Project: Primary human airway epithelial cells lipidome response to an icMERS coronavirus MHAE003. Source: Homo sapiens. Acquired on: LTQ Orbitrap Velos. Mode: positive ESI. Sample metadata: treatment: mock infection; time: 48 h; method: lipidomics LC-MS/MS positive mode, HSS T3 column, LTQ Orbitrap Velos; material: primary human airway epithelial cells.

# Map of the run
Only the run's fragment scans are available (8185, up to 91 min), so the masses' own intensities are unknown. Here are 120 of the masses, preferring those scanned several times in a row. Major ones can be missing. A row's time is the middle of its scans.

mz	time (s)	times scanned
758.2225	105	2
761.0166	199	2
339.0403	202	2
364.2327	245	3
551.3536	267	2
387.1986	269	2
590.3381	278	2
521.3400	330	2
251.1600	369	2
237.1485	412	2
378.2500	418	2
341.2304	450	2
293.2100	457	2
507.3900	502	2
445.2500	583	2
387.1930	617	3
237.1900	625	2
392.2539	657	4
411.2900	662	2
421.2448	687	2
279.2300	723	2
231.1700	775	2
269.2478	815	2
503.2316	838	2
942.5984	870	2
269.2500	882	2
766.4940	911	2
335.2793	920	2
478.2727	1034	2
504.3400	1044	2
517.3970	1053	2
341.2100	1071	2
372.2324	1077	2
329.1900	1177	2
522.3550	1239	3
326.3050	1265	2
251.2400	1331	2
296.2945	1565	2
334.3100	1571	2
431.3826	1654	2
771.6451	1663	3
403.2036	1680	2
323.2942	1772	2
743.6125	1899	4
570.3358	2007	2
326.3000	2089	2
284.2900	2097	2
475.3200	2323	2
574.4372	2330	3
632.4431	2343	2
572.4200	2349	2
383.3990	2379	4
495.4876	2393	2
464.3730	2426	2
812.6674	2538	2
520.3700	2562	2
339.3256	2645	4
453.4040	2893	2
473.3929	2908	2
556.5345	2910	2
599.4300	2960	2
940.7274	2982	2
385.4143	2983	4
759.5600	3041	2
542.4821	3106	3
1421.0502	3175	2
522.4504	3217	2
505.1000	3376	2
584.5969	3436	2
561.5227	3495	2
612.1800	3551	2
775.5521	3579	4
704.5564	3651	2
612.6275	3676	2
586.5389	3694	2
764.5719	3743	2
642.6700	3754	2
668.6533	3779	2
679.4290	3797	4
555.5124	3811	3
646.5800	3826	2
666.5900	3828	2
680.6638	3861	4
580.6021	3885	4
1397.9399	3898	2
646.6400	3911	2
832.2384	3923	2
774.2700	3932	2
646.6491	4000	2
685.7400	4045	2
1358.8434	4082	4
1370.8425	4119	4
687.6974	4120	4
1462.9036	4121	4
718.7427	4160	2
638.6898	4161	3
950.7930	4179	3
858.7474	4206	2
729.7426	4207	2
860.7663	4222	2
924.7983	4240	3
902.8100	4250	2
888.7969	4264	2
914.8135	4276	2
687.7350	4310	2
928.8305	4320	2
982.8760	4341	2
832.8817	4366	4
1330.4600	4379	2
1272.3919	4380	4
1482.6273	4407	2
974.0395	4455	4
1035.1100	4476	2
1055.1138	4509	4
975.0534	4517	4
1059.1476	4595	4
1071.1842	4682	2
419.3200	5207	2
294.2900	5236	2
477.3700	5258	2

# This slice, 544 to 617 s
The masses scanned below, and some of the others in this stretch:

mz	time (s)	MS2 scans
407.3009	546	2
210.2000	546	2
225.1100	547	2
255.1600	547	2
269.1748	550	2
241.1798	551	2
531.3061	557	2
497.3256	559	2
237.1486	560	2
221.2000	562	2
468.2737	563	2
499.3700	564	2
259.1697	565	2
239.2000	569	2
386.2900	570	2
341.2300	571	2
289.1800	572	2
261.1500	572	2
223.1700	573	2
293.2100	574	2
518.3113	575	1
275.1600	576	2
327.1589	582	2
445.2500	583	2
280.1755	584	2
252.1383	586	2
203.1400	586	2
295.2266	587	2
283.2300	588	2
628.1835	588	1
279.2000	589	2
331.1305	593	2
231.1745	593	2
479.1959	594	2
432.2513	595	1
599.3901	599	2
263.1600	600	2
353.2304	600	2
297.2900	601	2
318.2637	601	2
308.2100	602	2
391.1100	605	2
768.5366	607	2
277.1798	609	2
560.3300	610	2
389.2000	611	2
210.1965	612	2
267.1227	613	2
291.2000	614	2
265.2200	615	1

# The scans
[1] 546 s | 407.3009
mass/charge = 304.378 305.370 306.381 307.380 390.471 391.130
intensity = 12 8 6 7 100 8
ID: Ion formula probably C22H39N4O3+. A better scan would help confirm this. Much of the strong signal is not assigned to this ion.

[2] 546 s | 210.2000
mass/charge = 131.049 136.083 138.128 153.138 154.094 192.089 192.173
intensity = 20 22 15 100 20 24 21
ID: No confident formula. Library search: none.

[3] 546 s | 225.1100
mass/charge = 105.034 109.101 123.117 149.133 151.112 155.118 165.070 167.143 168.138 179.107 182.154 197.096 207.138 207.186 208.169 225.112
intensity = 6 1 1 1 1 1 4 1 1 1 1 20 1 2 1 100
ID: Ion formula probably C12H17O4+. The call may need more than this one scan.

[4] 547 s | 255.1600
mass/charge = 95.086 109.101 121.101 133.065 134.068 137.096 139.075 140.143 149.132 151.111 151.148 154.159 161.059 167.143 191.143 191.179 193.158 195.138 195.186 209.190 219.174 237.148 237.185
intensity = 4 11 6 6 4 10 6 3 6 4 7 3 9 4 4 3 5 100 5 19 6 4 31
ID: Ion formula probably C14H23O4+. A better scan would help confirm this.
Annotated peaks: m/z 195.138 C12H19O2+ (loss of C2H4O2) | m/z 193.158 C13H21O+ (loss of CH2O3) | m/z 191.143 C13H19O+ (loss of CH2O2 + H2O) | m/z 167.143 C11H19O+ (loss of C3H4O3) | m/z 151.148 C11H19+ | m/z 149.132 C11H17+ | m/z 139.075 C8H11O2+ | m/z 137.096 C9H13O+ | m/z 133.065 C9H9O+ | m/z 121.101 C9H13+ | m/z 109.101 C8H13+

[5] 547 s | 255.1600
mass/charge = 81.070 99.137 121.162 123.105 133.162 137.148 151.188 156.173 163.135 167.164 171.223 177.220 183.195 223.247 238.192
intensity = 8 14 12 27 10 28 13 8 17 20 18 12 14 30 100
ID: Ion formula probably C14H23O4+. A better scan would help confirm this. Much of the strong signal is not assigned to this ion.

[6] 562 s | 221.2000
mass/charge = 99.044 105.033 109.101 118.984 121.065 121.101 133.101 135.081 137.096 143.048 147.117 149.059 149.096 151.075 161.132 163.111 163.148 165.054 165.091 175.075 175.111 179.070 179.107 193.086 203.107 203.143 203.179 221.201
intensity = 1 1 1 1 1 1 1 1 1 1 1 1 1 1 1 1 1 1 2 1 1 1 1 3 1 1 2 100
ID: Small ions: 163.148 C12H19+, 161.132 C12H17+, 147.117 C11H15+, 133.101 C10H13+, 121.101 C9H13+, 109.101 C8H13+. No confident formula. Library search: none.

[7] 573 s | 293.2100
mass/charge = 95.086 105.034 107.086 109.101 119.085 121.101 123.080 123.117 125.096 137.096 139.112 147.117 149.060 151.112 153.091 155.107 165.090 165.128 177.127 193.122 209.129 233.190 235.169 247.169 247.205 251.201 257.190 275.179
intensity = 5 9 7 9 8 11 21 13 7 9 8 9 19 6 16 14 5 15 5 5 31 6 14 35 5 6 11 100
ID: Precursor loses 2 H2O to 257.190, C2H6O to 247.169. Small ions: 151.112 C10H15O+, 147.117 C11H15+, 123.117 C9H15+, 121.101 C9H13+, 119.085 C9H11+, 109.101 C8H13+, 107.086 C8H11+. No confident formula. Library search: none.

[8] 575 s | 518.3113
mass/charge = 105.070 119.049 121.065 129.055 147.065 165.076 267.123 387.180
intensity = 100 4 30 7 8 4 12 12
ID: Small ions: 105.070 C8H9+. Tentative formulas, best first: C29H44NO7+, score 0.46. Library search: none.

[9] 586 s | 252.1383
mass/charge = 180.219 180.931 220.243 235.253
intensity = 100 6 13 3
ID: Composition C17H18NO+; not identified further. A better scan would help confirm this. Much of the strong signal is not assigned to this ion.

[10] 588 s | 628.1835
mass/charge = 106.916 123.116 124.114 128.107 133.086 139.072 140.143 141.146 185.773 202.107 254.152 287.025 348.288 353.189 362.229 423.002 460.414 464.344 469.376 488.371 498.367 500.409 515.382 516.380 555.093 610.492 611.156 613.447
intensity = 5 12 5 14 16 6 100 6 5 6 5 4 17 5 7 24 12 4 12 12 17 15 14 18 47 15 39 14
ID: Precursor loses NH3 to 611.156. Small ions: 140.143 C9H18N+. Tentative formulas, best first: C22H34N3O18+, score 0.15. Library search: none.

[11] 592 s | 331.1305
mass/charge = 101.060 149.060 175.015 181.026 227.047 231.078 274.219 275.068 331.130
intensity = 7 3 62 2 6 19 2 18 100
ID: Ion formula probably C15H24O6P+.
Annotated peaks: m/z 331.130 C15H24O6P+ precursor | m/z 275.068 C11H16O6P+ (loss of C4H8) | m/z 231.078 C10H16O4P+ | m/z 227.047 C10H12O4P+ | m/z 175.015 C6H8O4P+ | m/z 149.060 C9H9O2+ | m/z 101.060 C5H9O2+
Ranked candidates for C15H23O6P [M+H]+: CCCCOP(=O)(OCC1(CO)COC1)Oc1ccccc1 (in silico) (15%) | none of these (85%)

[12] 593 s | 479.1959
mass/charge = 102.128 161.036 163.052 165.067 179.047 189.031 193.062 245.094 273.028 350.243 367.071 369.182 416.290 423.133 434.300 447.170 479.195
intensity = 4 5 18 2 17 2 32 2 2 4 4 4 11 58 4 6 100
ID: Ion formula probably C21H37O8P2+.
Annotated peaks: m/z 479.195 C21H37O8P2+ precursor | m/z 447.170 C20H33O7P2+ (loss of CH4O) | m/z 423.133 C17H29O8P2+ (loss of C4H8) | m/z 369.182 C19H30O5P+ | m/z 367.071 C13H21O8P2+ | m/z 273.028 C7H15O7P2+ | m/z 193.062 C7H14O4P+ | m/z 179.047 C6H12O4P+ | m/z 165.067 C6H14O3P+ | m/z 163.052 C6H12O3P+ | m/z 161.036 C6H10O3P+

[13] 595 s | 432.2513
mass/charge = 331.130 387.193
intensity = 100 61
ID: Precursor loses C2H7N to 387.193. Tentative formulas, best first: C21H39NO6P+, score 0.17. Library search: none.

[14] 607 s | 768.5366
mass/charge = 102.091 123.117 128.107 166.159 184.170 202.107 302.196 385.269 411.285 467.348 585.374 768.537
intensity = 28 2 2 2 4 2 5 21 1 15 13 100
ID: Small ions: 166.159 C11H20N+, 123.117 C9H15+. No confident formula. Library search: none.

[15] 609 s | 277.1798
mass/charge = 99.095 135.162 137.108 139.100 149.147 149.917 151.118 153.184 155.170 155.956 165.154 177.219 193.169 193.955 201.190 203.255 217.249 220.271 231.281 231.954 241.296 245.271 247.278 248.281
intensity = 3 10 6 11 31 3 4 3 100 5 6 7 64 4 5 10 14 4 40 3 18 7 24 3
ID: Ion formula probably C17H25O3+. A better scan would help confirm this. Much of the strong signal is not assigned to this ion.

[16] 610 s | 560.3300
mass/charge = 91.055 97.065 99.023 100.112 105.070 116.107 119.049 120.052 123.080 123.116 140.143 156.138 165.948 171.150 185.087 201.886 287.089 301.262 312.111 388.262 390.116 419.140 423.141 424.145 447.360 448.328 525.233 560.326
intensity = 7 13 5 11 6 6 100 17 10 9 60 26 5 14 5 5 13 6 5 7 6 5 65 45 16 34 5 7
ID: Small ions: 171.150 C9H19N2O+, 140.143 C9H18N+, 123.116 C9H15+, 105.070 C8H9+, 100.112 C6H14N+, 91.055 C7H7+. No confident formula. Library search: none.

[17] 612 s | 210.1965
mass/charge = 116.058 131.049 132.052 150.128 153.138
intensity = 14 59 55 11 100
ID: Composition C12H24N3+; not identified further. A better scan would help confirm this.

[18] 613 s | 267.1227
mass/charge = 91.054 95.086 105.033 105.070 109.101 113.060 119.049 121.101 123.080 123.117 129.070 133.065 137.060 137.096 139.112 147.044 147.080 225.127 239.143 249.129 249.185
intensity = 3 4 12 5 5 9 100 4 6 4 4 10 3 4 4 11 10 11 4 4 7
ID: Ion C14H19O5+, likely [M+H]+ of C14H18O5; structure open.
Annotated peaks: m/z 147.080 C10H11O+ | m/z 147.044 C9H7O2+ | m/z 133.065 C9H9O+ | m/z 129.070 C10H9+ | m/z 123.080 C8H11O+ | m/z 121.101 C9H13+ | m/z 119.049 C8H7O+ | m/z 113.060 C6H9O2+ | m/z 109.101 C8H13+ | m/z 105.070 C8H9+ | m/z 105.033 C7H5O+

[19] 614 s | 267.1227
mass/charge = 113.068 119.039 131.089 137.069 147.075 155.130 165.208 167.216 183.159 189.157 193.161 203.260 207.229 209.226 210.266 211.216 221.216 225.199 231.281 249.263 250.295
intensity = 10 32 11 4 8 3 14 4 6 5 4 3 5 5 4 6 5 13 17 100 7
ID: Ion formula probably C14H19O5+. A better scan would help confirm this. Much of the strong signal is not assigned to this ion.

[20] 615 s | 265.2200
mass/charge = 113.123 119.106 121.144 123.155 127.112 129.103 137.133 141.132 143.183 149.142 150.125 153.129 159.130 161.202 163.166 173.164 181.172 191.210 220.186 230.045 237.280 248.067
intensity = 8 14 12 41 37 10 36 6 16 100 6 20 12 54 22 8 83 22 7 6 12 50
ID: Small ions: 119.106 C6H15O2+. No confident formula. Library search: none.

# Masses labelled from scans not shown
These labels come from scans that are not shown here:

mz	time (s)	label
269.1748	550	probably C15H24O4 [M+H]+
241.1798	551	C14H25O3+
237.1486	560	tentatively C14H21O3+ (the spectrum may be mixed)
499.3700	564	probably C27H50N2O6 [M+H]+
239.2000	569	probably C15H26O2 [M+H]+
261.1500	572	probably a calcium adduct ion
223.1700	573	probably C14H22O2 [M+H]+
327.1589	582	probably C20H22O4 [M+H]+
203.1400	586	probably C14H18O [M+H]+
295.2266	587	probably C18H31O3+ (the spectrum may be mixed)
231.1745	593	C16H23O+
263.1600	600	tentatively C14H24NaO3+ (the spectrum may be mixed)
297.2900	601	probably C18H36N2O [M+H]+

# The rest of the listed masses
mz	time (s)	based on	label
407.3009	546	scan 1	tentatively C22H39N4O3+ (the spectrum may be mixed)
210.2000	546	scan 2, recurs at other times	unassigned (perhaps background, or a peak's tail)
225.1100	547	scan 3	tentatively C12H17O4+
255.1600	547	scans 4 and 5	tentatively C14H23O4+
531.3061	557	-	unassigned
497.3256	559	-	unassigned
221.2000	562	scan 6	unassigned
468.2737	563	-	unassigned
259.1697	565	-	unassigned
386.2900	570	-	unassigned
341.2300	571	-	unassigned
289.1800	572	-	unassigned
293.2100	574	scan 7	unassigned
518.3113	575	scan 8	unassigned
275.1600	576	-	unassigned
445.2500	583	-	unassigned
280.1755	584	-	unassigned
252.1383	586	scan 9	probably C17H18NO+ (the spectrum may be mixed)
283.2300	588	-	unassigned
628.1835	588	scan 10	unassigned
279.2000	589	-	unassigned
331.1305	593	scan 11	tentatively C15H24O6P+
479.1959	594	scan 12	tentatively C21H37O8P2+
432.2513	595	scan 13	unassigned
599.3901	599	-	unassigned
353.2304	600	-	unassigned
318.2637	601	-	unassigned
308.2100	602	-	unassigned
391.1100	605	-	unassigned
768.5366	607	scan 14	unassigned
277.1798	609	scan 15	tentatively C17H25O3+ (the spectrum may be mixed)
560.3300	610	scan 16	unassigned
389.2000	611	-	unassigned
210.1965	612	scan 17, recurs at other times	probably C12H24N3+ (perhaps background, or a peak's tail)
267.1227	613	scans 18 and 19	probably C14H18O5 [M+H]+
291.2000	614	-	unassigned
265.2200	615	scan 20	unassigned